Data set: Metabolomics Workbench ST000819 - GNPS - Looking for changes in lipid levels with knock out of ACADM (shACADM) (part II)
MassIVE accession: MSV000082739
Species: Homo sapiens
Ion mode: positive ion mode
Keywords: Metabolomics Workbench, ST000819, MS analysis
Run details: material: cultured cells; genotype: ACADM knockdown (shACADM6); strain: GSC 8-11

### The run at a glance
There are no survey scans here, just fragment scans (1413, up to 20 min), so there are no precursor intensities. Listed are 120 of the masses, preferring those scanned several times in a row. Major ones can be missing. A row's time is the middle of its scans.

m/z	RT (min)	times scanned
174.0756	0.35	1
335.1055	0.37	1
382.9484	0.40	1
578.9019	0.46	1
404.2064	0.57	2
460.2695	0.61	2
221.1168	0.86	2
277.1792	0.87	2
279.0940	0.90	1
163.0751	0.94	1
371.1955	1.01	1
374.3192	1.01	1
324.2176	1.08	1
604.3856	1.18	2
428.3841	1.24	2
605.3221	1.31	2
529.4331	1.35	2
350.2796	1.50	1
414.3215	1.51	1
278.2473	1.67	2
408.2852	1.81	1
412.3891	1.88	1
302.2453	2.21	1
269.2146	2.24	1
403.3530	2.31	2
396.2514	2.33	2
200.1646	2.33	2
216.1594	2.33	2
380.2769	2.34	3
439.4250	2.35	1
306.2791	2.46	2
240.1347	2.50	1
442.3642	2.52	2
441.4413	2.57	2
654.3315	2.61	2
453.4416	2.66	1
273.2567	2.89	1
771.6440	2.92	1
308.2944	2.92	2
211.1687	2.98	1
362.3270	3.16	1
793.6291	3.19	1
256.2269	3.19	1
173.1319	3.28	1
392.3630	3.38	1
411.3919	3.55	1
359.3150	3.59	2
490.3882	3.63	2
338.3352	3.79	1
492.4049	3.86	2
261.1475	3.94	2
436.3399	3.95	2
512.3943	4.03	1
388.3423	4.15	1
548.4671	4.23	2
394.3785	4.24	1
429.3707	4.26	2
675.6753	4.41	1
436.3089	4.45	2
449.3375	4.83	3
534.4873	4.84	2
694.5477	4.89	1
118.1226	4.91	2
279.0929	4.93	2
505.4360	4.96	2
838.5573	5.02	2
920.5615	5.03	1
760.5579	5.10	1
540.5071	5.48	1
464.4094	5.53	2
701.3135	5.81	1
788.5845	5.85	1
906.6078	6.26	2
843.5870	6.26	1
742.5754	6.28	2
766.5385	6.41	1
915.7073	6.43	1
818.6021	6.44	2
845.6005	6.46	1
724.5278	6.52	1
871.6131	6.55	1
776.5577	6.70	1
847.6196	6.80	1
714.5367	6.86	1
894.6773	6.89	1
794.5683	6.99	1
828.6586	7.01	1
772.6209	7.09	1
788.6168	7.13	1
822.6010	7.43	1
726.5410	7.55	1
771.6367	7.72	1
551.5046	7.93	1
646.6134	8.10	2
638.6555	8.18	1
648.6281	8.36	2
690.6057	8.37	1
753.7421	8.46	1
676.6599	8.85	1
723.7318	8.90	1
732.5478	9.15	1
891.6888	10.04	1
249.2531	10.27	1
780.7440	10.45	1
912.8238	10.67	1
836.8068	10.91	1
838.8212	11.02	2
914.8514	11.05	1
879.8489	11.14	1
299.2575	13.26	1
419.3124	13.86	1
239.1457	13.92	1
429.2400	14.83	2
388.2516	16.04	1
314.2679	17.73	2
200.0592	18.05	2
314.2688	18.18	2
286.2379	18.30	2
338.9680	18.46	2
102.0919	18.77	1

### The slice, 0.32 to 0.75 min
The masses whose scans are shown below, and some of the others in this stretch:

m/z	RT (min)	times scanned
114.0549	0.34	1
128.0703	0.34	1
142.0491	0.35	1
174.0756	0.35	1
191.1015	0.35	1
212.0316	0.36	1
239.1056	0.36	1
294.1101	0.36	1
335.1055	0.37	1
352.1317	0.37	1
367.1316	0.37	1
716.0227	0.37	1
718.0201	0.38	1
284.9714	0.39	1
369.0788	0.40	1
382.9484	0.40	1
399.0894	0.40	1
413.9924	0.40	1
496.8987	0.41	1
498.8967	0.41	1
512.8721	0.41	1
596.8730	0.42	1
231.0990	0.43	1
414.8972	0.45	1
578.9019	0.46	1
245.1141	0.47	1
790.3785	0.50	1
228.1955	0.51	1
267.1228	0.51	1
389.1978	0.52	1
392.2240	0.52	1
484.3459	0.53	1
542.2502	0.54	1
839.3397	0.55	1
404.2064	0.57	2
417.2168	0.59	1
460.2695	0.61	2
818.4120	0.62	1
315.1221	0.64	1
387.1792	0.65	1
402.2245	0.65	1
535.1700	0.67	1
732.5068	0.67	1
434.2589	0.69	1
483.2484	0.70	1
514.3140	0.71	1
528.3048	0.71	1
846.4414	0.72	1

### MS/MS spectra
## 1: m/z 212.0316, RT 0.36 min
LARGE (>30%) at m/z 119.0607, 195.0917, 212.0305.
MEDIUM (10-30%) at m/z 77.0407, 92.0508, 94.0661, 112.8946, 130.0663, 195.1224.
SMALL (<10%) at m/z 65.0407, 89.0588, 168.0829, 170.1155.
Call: Best ion formula, uncertain: C7H11KNO4+. This ion alone may not settle the call.

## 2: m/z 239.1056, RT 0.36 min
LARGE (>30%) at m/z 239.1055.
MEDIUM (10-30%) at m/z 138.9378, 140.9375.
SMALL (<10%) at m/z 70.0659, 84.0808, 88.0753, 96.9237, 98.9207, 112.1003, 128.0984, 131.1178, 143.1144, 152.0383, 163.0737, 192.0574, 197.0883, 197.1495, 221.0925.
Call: The ion is C8H19N2O4S+.

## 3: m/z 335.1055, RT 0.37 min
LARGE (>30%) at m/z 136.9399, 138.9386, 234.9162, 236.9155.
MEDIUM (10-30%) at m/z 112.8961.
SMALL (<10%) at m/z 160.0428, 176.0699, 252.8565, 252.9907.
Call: Best ion formula, uncertain: C16H19N2O4S+. Much of the strong signal is not assigned to this ion.

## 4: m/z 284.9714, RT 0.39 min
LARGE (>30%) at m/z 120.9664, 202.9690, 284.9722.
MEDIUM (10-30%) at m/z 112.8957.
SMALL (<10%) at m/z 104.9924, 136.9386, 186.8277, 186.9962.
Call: Reads as inorganic or metal-containing ion. Confidence 0.80.

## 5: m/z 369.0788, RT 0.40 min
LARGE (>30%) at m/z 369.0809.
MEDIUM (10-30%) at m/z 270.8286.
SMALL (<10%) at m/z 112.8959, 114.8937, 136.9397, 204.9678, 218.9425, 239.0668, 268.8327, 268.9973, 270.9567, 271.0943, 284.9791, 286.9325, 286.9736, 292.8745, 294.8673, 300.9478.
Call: Reads as inorganic or metal-containing ion. Confidence 0.65.

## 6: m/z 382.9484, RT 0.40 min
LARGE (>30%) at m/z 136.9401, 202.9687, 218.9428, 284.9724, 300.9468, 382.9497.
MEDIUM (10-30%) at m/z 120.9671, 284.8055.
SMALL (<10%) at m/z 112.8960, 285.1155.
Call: Reads as inorganic or metal-containing ion. Confidence 0.80.

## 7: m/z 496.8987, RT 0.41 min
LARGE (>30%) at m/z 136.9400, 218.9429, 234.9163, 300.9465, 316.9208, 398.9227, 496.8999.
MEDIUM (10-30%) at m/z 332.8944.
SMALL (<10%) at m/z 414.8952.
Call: Reads as inorganic or metal-containing ion. Confidence 0.80.

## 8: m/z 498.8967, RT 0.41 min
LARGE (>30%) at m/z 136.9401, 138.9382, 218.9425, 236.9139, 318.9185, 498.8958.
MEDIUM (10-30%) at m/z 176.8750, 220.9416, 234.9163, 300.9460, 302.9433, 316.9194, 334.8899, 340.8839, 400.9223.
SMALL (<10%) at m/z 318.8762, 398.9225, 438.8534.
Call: Reads as salt cluster ion. Confidence 0.80.

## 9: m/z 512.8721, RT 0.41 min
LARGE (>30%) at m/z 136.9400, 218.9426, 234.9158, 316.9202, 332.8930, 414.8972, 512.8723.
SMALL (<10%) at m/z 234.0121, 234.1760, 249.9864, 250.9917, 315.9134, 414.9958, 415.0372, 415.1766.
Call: Reads as inorganic or metal-containing ion. Confidence 0.80.

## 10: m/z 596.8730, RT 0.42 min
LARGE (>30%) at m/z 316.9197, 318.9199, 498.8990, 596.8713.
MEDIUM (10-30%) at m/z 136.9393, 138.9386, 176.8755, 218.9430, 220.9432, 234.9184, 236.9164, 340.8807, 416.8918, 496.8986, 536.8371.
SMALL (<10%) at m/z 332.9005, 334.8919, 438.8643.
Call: Reads as inorganic or metal-containing ion. Confidence 0.80.

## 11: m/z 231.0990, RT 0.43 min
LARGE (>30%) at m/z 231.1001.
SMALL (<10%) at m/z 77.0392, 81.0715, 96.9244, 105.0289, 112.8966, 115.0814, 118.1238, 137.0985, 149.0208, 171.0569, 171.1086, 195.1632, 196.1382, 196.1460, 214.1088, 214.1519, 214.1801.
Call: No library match. No confident formula. Fragments with one fitting formula: 77.0392 C6H5+.

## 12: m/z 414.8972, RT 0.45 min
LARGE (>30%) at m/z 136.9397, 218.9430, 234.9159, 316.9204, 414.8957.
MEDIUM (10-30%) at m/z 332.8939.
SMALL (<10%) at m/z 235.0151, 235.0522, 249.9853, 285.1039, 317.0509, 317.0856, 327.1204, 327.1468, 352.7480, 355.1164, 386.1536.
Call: Reads as inorganic or metal-containing ion. Confidence 0.80.

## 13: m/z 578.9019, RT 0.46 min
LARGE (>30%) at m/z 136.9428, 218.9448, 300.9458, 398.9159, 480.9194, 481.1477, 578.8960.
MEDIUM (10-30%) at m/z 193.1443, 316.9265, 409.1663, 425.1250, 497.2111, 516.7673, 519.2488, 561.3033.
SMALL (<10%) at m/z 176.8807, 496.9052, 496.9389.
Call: Reads as inorganic or metal-containing ion. Confidence 0.65.

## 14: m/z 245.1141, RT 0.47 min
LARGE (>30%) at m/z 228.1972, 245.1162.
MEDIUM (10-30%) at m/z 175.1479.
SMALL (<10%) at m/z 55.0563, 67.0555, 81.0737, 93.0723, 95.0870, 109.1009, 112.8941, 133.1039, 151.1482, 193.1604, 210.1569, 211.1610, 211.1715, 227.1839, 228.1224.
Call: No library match. No confident formula. Fragments with one fitting formula: 109.1009 C8H13+.

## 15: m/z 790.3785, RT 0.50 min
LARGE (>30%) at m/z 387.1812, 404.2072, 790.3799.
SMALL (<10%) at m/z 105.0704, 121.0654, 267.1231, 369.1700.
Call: Likely formula C22H26O6 ([2M+NH4]+, ion C44H56NO12+). This ion alone may not settle the call. Confidence 0.90.
Peaks: 105.0704 C8H9+; 267.1231 C14H19O5+; 387.1812 C22H27O6+; 404.2072 C22H30NO6+; 790.3799 C44H56NO12+ precursor

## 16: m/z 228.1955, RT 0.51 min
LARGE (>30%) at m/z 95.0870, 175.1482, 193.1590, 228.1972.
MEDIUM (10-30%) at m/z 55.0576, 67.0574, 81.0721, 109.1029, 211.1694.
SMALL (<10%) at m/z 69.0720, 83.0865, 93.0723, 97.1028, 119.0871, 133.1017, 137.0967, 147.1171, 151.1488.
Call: The ion is C13H26NO2+. Confidence 1.00. Likely class: Fatty Acyls.
Peaks: 83.0865 C6H11+; 133.1017 C10H13+; 147.1171 C11H15+; 151.1488 C11H19+; 175.1482 C13H19+; 193.1590 C13H21O+; 211.1694 C13H23O2+; 228.1972 C13H26NO2+ precursor

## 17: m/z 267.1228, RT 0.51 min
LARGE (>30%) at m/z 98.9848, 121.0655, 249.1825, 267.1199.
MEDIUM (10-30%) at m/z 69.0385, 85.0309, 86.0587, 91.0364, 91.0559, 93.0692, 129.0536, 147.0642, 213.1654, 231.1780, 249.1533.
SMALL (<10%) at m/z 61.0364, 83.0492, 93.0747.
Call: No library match. No confident formula. Precursor loses C6H10O4 to 121.0655. Fragments with one fitting formula: 121.0655 C8H9O+, 93.0692 C7H9+.

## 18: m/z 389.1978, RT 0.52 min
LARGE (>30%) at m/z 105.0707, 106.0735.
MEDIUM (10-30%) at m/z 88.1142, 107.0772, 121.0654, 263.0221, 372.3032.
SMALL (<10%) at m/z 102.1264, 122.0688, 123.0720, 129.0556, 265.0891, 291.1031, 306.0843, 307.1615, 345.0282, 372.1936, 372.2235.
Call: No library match. No confident formula. Fragments with one fitting formula: 129.0556 C6H9O3+, 121.0654 C8H9O+, 105.0707 C8H9+.

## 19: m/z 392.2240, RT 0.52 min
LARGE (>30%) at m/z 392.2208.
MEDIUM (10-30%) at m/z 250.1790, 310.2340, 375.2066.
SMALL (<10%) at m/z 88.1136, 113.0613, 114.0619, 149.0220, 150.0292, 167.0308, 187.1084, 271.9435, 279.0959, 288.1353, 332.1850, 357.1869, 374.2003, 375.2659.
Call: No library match. No confident formula. Precursor loses H2O + NH3 to 357.1869. Fragments with one fitting formula: 150.0292 C6H4N3O2+.

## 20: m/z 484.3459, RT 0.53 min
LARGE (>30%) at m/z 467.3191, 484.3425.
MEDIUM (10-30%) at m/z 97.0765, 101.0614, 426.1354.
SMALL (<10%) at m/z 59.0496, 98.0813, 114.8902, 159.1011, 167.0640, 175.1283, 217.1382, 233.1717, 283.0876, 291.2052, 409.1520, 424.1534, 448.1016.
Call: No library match. No confident formula. Precursor loses NH3 to 467.3191. Fragments with one fitting formula: 97.0765 C5H9N2+.

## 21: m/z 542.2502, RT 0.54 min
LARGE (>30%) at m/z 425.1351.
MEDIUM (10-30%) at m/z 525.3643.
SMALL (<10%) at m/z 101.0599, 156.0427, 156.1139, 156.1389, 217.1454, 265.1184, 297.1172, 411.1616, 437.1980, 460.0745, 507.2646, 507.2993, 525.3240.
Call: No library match. Ranked ion formulas (unconfirmed): C26H41NO9P+ 0.09. Fragments with one fitting formula: 101.0599 C5H9O2+.

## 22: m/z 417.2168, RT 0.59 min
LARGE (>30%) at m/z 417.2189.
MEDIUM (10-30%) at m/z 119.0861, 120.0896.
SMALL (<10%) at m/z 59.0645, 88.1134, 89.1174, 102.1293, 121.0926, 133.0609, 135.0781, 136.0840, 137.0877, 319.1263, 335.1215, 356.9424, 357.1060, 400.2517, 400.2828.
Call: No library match. Ranked ion formulas (unconfirmed): C26H29N2O3+ 0.36. Fragments with one fitting formula: 119.0861 C9H11+.

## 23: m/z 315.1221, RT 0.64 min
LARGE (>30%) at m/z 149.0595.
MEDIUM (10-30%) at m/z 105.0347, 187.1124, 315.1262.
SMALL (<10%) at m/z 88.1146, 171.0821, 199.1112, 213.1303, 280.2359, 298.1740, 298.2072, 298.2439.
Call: [M+H]+ of C18H18O5; best candidate, uncertain: Diethylene glycol dibenzoate, O=C(OCCOCCOC(=O)c1ccccc1)c1ccccc1. This scan alone may not settle the call. Confidence 0.61.
Peaks: 149.0595 C9H9O2+; 187.1124 C13H15O+; 199.1112 C14H15O+; 315.1262 C18H19O5+ precursor
Chance of each structure for C18H18O5 [M+H]+: Diethylene glycol dibenzoate, O=C(OCCOCCOC(=O)c1ccccc1)c1ccccc1 61%; not listed 39%

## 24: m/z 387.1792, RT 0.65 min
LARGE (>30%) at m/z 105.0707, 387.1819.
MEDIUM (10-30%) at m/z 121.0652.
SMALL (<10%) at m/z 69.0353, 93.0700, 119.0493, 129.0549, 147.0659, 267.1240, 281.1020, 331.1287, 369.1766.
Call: Likely formula C22H26O6 ([M+H]+, ion C22H27O6+). Confidence 0.76.
Peaks: 105.0707 C8H9+; 119.0493 C8H7O+; 121.0652 C8H9O+; 147.0659 C6H11O4+; 267.1240 C14H19O5+; 281.1020 C14H17O6+; 387.1819 C22H27O6+ precursor
Chance of each structure for C22H26O6 [M+H]+: Cc1ccc(C2OC3COC(c4ccc(C)cc4)OC3C(C(O)CO)O2)cc1 51%; Cc1ccc(C2OCC(C(O)C(O)C3COC(c4ccc(C)cc4)O3)O2)cc1 5%; not listed 44%

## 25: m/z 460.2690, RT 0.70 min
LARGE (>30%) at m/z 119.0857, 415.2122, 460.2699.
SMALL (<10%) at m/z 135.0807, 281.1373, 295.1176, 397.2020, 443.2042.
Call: Best ion formula, uncertain: C26H38NO6+. Confidence 0.59.
Peaks: 119.0857 C9H11+; 135.0807 C9H11O+; 281.1373 C15H21O5+; 415.2122 C24H31O6+; 460.2699 C26H38NO6+ precursor

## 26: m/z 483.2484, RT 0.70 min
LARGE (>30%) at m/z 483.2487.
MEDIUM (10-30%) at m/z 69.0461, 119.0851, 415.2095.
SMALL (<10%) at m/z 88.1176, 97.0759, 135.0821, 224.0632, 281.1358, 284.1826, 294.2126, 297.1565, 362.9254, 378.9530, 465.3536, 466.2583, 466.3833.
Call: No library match. No confident formula. Fragments with one fitting formula: 119.0851 C9H11+, 97.0759 C5H9N2+.

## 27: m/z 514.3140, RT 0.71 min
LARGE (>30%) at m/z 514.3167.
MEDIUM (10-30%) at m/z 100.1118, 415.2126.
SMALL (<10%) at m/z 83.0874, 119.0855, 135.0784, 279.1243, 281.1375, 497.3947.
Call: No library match. Ranked ion formulas (unconfirmed): C28H45NNaO6+ 0.14. Fragments with one fitting formula: 119.0855 C9H11+, 100.1118 C6H14N+.

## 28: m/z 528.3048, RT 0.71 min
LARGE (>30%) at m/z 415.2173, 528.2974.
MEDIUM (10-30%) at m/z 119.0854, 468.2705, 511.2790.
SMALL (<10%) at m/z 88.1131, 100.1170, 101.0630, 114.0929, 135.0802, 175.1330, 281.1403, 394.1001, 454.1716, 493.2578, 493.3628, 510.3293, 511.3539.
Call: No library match. No confident formula. Precursor loses NH3 to 511.2790. Fragments with one fitting formula: 119.0854 C9H11+, 88.1131 C5H14N+.

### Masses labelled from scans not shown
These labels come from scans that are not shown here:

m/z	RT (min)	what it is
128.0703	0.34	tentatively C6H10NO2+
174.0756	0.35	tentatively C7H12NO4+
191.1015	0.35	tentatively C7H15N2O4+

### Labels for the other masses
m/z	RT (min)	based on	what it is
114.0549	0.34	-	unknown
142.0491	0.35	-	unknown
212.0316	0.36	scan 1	tentatively C7H11KNO4+
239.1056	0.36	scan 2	probably C8H19N2O4S+
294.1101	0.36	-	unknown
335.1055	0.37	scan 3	tentatively C16H19N2O4S+ (the spectrum may be mixed)
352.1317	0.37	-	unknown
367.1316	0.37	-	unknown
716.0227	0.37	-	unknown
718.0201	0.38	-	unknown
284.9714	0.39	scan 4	probably an inorganic or metal-containing ion
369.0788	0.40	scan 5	probably an inorganic or metal-containing ion
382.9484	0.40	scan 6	probably an inorganic or metal-containing ion
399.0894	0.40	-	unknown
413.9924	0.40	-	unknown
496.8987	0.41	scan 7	probably an inorganic or metal-containing ion
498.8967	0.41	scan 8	probably a salt cluster ion
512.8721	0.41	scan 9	probably an inorganic or metal-containing ion
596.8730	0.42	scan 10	probably an inorganic or metal-containing ion
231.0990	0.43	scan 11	unknown
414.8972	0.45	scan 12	probably an inorganic or metal-containing ion
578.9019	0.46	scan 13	probably an inorganic or metal-containing ion
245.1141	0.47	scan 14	unknown
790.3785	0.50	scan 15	probably C22H26O6 [2M+NH4]+
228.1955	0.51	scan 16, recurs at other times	C13H26NO2+ (perhaps background, or a peak's tail)
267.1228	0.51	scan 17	unknown
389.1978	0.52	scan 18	unknown
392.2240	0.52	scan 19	unknown
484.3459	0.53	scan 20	unknown
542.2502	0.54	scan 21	unknown
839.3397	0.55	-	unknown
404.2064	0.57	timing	probably [M+NH4]+ of the molecule that gives 387.1792 (C22H26O6)
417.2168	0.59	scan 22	unknown
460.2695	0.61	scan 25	tentatively C26H38NO6+
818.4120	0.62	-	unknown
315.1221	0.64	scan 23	tentatively Diethylene glycol dibenzoate, C18H18O5 [M+H]+, usually a lab contaminant
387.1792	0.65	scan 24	probably C22H26O6 [M+H]+
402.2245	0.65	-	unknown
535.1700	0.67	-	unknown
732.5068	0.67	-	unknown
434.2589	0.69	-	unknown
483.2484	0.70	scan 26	unknown
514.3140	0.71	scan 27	unknown
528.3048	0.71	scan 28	unknown
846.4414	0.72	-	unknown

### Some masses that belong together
- At 0.65 min, 2 masses probably come from one molecule, C22H26O6: 387.1792 [M+H]+ and 404.2064 [M+NH4]+.